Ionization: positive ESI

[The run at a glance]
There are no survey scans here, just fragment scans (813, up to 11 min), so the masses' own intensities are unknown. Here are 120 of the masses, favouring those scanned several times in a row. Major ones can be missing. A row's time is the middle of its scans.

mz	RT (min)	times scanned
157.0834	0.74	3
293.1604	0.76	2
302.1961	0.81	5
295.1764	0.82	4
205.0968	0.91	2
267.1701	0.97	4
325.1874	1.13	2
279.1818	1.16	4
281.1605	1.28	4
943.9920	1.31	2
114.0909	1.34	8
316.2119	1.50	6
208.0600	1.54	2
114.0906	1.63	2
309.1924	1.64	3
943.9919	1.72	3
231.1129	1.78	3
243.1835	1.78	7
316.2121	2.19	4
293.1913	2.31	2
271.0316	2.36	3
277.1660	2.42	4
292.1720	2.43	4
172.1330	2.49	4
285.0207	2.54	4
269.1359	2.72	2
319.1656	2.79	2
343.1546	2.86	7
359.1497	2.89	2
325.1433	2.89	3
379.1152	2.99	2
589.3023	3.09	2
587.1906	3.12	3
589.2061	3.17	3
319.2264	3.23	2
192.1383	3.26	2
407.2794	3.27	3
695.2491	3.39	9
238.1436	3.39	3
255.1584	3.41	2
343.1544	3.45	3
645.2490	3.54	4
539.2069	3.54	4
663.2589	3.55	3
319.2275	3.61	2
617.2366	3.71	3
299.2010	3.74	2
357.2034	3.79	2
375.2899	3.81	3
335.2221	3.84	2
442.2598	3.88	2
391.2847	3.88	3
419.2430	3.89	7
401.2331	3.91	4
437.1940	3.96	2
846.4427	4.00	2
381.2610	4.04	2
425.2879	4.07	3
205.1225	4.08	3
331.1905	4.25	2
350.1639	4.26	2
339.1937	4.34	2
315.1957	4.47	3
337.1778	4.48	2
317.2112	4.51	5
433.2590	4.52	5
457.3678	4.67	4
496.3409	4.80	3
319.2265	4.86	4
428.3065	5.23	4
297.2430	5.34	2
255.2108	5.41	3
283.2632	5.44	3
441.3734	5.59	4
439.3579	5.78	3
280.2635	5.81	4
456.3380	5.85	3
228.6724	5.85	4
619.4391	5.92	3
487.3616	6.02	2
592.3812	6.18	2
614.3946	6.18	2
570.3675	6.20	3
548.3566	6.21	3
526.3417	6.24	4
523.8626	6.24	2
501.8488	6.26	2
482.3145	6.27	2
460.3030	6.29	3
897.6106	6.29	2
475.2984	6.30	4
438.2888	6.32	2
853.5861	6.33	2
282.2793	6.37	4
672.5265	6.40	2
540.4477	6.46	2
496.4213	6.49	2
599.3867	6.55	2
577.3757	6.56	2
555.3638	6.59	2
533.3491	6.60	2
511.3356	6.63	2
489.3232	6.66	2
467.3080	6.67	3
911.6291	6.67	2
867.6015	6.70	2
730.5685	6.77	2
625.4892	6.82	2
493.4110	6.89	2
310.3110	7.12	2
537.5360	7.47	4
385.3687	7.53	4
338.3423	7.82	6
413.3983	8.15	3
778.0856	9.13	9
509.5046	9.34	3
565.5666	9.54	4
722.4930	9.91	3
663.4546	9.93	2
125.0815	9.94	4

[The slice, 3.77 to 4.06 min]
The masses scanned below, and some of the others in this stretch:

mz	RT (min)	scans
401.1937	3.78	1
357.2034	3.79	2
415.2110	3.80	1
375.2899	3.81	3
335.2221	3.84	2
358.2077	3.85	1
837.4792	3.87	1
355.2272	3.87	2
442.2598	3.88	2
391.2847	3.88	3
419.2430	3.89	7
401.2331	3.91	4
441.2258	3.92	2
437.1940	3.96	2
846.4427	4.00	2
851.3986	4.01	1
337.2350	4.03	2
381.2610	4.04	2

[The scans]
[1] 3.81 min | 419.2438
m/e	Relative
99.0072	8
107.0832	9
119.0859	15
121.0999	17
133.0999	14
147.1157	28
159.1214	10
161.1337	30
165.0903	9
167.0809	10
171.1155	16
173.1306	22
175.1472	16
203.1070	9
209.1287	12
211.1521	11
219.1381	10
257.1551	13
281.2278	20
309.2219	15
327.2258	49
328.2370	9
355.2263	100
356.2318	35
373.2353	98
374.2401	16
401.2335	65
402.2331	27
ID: Ion formula C24H35O6+; adduct and structure open. A better scan would help confirm this.

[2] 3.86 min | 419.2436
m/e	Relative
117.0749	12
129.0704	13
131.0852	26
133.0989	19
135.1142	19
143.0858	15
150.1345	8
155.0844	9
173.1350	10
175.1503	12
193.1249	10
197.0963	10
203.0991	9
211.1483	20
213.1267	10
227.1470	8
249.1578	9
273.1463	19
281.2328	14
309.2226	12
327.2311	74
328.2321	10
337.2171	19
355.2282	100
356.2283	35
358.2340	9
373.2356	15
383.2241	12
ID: Best ion formula, uncertain: C24H35O6+.
Ranked candidates for C24H34O6 [M+H]+:
- 19% CC(C)C1=CC23CCC4C(C)(C(=O)O)CCCC4(C)C2CC1C(C(=O)O)C3C(=O)O
- 81% something else
Peaks:
- 129.0704 = C10H9+
- 131.0852 = C10H11+
- 143.0858 = C11H11+
- 197.0963 = C14H13O+
- 211.1483 = C16H19+
- 213.1267 = C15H17O+
- 327.2311 = C22H31O2+ (loss of C2H4O4)
- 337.2171 = C23H29O2+
- 355.2282 = C23H31O3+ (loss of CH2O2 + H2O)

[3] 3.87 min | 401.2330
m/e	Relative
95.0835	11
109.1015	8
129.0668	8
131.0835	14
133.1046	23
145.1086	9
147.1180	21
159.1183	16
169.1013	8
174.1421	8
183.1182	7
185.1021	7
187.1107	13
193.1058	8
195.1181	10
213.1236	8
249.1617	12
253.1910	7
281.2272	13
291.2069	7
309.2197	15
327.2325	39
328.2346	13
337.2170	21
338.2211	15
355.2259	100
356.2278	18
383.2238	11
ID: C24H33O5+; most likely C24H32O5 as [M+H]+. No structure assigned.
Peaks:
- 109.1015 = C8H13+
- 169.1013 = C13H13+
- 187.1107 = C13H15O+
- 281.2272 = C21H29+
- 327.2325 = C22H31O2+ (loss of C2H2O3)
- 337.2170 = C23H29O2+ (loss of CH2O2 + H2O)
- 355.2259 = C23H31O3+ (loss of CH2O2)

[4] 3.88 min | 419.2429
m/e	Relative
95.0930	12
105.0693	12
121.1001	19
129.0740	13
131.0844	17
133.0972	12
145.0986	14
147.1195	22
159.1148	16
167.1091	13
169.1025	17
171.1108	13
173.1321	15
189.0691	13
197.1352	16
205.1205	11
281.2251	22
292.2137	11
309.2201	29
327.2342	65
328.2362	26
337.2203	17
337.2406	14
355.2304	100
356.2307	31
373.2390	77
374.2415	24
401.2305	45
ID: C24H35O6+; most likely C24H34O6 as [M+H]+. No structure assigned.

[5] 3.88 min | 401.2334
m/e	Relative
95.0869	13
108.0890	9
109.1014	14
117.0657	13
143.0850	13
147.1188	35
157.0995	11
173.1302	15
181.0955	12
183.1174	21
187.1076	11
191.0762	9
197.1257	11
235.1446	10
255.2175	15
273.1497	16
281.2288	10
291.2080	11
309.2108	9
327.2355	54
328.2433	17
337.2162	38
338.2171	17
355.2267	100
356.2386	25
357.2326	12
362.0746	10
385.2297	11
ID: Comes out with scan 4, and together they fit one molecule, C24H34O6, as [M+H]+ there and [M+H-H2O]+ here. So this ion is probably C24H33O5+.

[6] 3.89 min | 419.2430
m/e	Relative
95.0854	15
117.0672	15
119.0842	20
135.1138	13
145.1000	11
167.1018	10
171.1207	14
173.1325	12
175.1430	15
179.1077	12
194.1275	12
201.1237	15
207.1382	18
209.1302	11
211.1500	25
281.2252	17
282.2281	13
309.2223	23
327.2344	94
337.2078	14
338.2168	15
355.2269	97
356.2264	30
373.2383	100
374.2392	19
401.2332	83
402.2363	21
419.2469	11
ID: C24H35O6+; most likely C24H34O6 as [M+H]+. No structure assigned.

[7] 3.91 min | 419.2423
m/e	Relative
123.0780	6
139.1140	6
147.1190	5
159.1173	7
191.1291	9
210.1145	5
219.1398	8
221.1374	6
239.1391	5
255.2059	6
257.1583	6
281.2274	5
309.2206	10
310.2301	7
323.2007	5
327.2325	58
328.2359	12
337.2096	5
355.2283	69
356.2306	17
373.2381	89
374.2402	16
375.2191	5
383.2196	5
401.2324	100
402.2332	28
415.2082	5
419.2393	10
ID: C24H35O6+; most likely C24H34O6 as [M+H]+. No structure assigned.
Ranked candidates for C24H34O6 [M+H]+:
- 49% CC(C)C1=CC23CCC4C(C)(C(=O)O)CCCC4(C)C2CC1C(C(=O)O)C3C(=O)O
- 17% CC(C)C1=CC23CCC4C(C)(C(=O)O)CCCC4(C)C2CC1C(OC=O)C3C(=O)O
- 5% O=C(O)C1(CCCCCc2ccc(CCCCCC3(C(=O)O)CC3)c(O)c2O)CC1
- 29% something else
Peaks:
- 159.1173 = C12H15+
- 281.2274 = C21H29+
- 309.2206 = C22H29O+
- 323.2007 = C22H27O2+
- 327.2325 = C22H31O2+ (loss of C2H4O4)
- 373.2381 = C23H33O4+ (loss of CH2O2)
- 401.2324 = C24H33O5+ (loss of H2O)
- 419.2393 = C24H35O6+ precursor

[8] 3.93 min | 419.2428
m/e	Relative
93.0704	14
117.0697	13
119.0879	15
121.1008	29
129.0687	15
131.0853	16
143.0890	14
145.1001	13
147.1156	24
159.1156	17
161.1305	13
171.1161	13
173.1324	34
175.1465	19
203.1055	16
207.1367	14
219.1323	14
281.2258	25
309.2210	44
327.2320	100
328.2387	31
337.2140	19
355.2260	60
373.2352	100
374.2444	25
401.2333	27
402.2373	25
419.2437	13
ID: C24H35O6+; most likely C24H34O6 as [M+H]+. No structure assigned.
Ranked candidates for C24H34O6 [M+H]+:
- 49% CC(C)C1=CC23CCC4C(C)(C(=O)O)CCCC4(C)C2CC1C(C(=O)O)C3C(=O)O
- 17% CC(C)C1=CC23CCC4C(C)(C(=O)O)CCCC4(C)C2CC1C(OC=O)C3C(=O)O
- 5% O=C(O)C1(CCCCCc2ccc(CCCCCC3(C(=O)O)CC3)c(O)c2O)CC1
- 29% something else
Peaks:
- 93.0704 = C7H9+
- 117.0697 = C9H9+
- 121.1008 = C9H13+
- 131.0853 = C10H11+
- 171.1161 = C13H15+
- 173.1324 = C13H17+
- 281.2258 = C21H29+
- 309.2210 = C22H29O+
- 327.2320 = C22H31O2+ (loss of C2H4O4)
- 328.2387 = C22H32O2+•
- 355.2260 = C23H31O3+ (loss of CH2O2 + H2O)
- 374.2444 = C23H34O4+•
- 401.2333 = C24H33O5+ (loss of H2O)
- 419.2437 = C24H35O6+ precursor

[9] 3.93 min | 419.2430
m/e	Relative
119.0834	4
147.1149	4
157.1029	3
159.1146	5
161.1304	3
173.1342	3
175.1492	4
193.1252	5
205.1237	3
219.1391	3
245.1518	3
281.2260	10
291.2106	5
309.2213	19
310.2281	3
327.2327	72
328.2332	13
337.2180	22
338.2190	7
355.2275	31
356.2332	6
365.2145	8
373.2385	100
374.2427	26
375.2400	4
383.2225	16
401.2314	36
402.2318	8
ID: C24H35O6+; most likely C24H34O6 as [M+H]+. No structure assigned.
Ranked candidates for C24H34O6 [M+H]+:
- 49% CC(C)C1=CC23CCC4C(C)(C(=O)O)CCCC4(C)C2CC1C(C(=O)O)C3C(=O)O
- 17% CC(C)C1=CC23CCC4C(C)(C(=O)O)CCCC4(C)C2CC1C(OC=O)C3C(=O)O
- 5% O=C(O)C1(CCCCCc2ccc(CCCCCC3(C(=O)O)CC3)c(O)c2O)CC1
- 29% something else
Peaks:
- 281.2260 = C21H29+
- 291.2106 = C22H27+
- 309.2213 = C22H29O+
- 327.2327 = C22H31O2+ (loss of C2H4O4)
- 355.2275 = C23H31O3+ (loss of CH2O2 + H2O)
- 373.2385 = C23H33O4+ (loss of CH2O2)
- 383.2225 = C24H31O4+ (loss of 2 H2O)
- 401.2314 = C24H33O5+ (loss of H2O)

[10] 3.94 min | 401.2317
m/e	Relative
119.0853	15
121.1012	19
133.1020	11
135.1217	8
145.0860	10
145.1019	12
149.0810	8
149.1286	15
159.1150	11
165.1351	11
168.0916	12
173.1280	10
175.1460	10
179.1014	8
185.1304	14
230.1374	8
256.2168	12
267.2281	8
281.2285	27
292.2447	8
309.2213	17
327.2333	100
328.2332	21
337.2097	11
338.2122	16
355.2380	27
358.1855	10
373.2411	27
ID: Comes out with scan 4, and the two masses fit one molecule, C24H34O6, as [M+H]+ there and [M+H-H2O]+ here. The ion is then C24H33O5+.

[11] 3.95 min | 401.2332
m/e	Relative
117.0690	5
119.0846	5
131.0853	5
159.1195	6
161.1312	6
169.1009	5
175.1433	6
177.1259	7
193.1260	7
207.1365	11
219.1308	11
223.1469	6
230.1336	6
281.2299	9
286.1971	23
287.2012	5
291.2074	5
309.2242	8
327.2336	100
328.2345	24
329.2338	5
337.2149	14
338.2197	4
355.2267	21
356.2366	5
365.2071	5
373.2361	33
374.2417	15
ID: Elutes with scan 4, and the two masses fit one molecule, C24H34O6, as [M+H]+ there and [M+H-H2O]+ here. So this ion is probably C24H33O5+.

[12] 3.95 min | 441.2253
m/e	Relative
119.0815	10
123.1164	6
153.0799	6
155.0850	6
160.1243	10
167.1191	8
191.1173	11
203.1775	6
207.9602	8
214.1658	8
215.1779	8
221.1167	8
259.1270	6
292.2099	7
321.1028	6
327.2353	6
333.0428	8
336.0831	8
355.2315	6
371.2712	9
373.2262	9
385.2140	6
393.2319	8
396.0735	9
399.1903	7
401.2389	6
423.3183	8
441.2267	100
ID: Elutes with scan 4, and the two masses fit one molecule, C24H34O6, as [M+H]+ there and [M+Na]+ here. That would make the ion C24H34NaO6+.

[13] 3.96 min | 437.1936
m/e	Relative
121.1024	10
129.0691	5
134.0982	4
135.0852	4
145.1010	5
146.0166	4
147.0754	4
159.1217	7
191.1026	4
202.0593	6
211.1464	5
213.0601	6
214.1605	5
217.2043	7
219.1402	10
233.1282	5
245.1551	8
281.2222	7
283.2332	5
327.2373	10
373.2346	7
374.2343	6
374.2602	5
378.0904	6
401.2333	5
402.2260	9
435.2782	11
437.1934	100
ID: Best ion formula, uncertain: C24H30NaO6+.

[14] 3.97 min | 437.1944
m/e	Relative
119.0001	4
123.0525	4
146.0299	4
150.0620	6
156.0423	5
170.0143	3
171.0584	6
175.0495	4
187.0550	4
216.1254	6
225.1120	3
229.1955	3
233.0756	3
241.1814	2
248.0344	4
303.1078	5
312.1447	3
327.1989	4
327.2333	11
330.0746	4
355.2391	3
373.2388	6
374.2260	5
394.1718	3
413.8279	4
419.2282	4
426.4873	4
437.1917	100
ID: Best ion formula, uncertain: C24H30NaO6+. A better scan would help confirm this.

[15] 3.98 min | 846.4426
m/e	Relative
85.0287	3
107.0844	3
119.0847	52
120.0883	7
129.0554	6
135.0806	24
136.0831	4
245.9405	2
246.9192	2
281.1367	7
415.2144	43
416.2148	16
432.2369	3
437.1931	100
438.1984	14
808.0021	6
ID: Best ion formula, uncertain: C48H64NO12+. Another ion of the same compound would help confirm this.
Peaks:
- 119.0847 = C9H11+
- 129.0554 = C6H9O3+
- 135.0806 = C9H11O+
- 415.2144 = C27H29NO3+•
- 416.2148 = C31H28O+•

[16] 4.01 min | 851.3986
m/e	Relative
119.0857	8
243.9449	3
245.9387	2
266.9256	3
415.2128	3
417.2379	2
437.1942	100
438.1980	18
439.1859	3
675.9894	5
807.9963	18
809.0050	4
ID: Best ion formula, uncertain: C48H60NaO12+.
Peaks:
- 119.0857 = C9H11+

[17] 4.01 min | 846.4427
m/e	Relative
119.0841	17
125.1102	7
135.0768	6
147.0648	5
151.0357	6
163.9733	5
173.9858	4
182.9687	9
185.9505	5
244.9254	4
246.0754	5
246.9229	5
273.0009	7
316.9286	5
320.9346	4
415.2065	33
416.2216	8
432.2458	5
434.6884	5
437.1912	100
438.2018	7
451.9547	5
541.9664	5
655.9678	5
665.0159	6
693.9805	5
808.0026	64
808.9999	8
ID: Best ion formula, uncertain: C48H64NO12+. Another ion of the same compound would help confirm this.
Peaks:
- 147.0648 = C6H11O4+
- 246.0754 = C13H12NO4+
- 415.2065 = C31H27O+
- 416.2216 = C27H30NO3+
- 437.1912 = C33H25O+

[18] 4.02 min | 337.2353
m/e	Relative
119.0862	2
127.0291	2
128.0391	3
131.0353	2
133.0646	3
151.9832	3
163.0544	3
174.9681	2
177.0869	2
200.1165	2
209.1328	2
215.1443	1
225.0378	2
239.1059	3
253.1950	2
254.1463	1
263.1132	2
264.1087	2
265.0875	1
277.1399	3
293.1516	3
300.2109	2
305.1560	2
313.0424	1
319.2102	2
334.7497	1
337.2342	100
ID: Ion formula C18H34NaO4+; adduct and structure open. Another ion of the same compound would help confirm this.

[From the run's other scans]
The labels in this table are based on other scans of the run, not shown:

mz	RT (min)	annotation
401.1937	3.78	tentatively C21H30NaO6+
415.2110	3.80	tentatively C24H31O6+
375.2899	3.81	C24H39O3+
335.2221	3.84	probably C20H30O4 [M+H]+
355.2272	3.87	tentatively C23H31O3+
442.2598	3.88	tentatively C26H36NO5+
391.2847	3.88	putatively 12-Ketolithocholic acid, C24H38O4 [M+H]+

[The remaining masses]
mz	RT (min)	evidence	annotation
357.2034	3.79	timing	probably [M+Na]+ of the molecule that gives 335.2221 (C20H30O4)
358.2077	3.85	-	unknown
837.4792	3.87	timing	probably [2M+H]+ of the molecule that gives 419.2430 (C24H34O6)
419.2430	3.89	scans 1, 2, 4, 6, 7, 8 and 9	probably C24H34O6 [M+H]+
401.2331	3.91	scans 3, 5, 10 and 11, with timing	probably [M+H-H2O]+ of the molecule that gives 419.2430 (C24H34O6)
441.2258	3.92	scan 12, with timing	probably [M+Na]+ of the molecule that gives 419.2430 (C24H34O6)
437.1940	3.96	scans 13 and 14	tentatively C24H30NaO6+
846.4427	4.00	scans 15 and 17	tentatively C48H64NO12+
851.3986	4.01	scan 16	tentatively C48H60NaO12+
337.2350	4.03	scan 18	probably C18H34NaO4+, in a PEG-type series, so probably a contaminant
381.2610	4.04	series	probably a PEG-type polymer or detergent, one of a series 44.026 Da apart in neutral mass

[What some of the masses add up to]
- At 3.84 min, 2 masses probably come from one molecule, C20H30O4: 335.2221 [M+H]+ and 357.2034 [M+Na]+.
- At 3.89 min, 4 masses probably come from one molecule, C24H34O6: 419.2430 [M+H]+, 441.2258 [M+Na]+, 401.2331 [M+H-H2O]+ and 837.4792 [2M+H]+.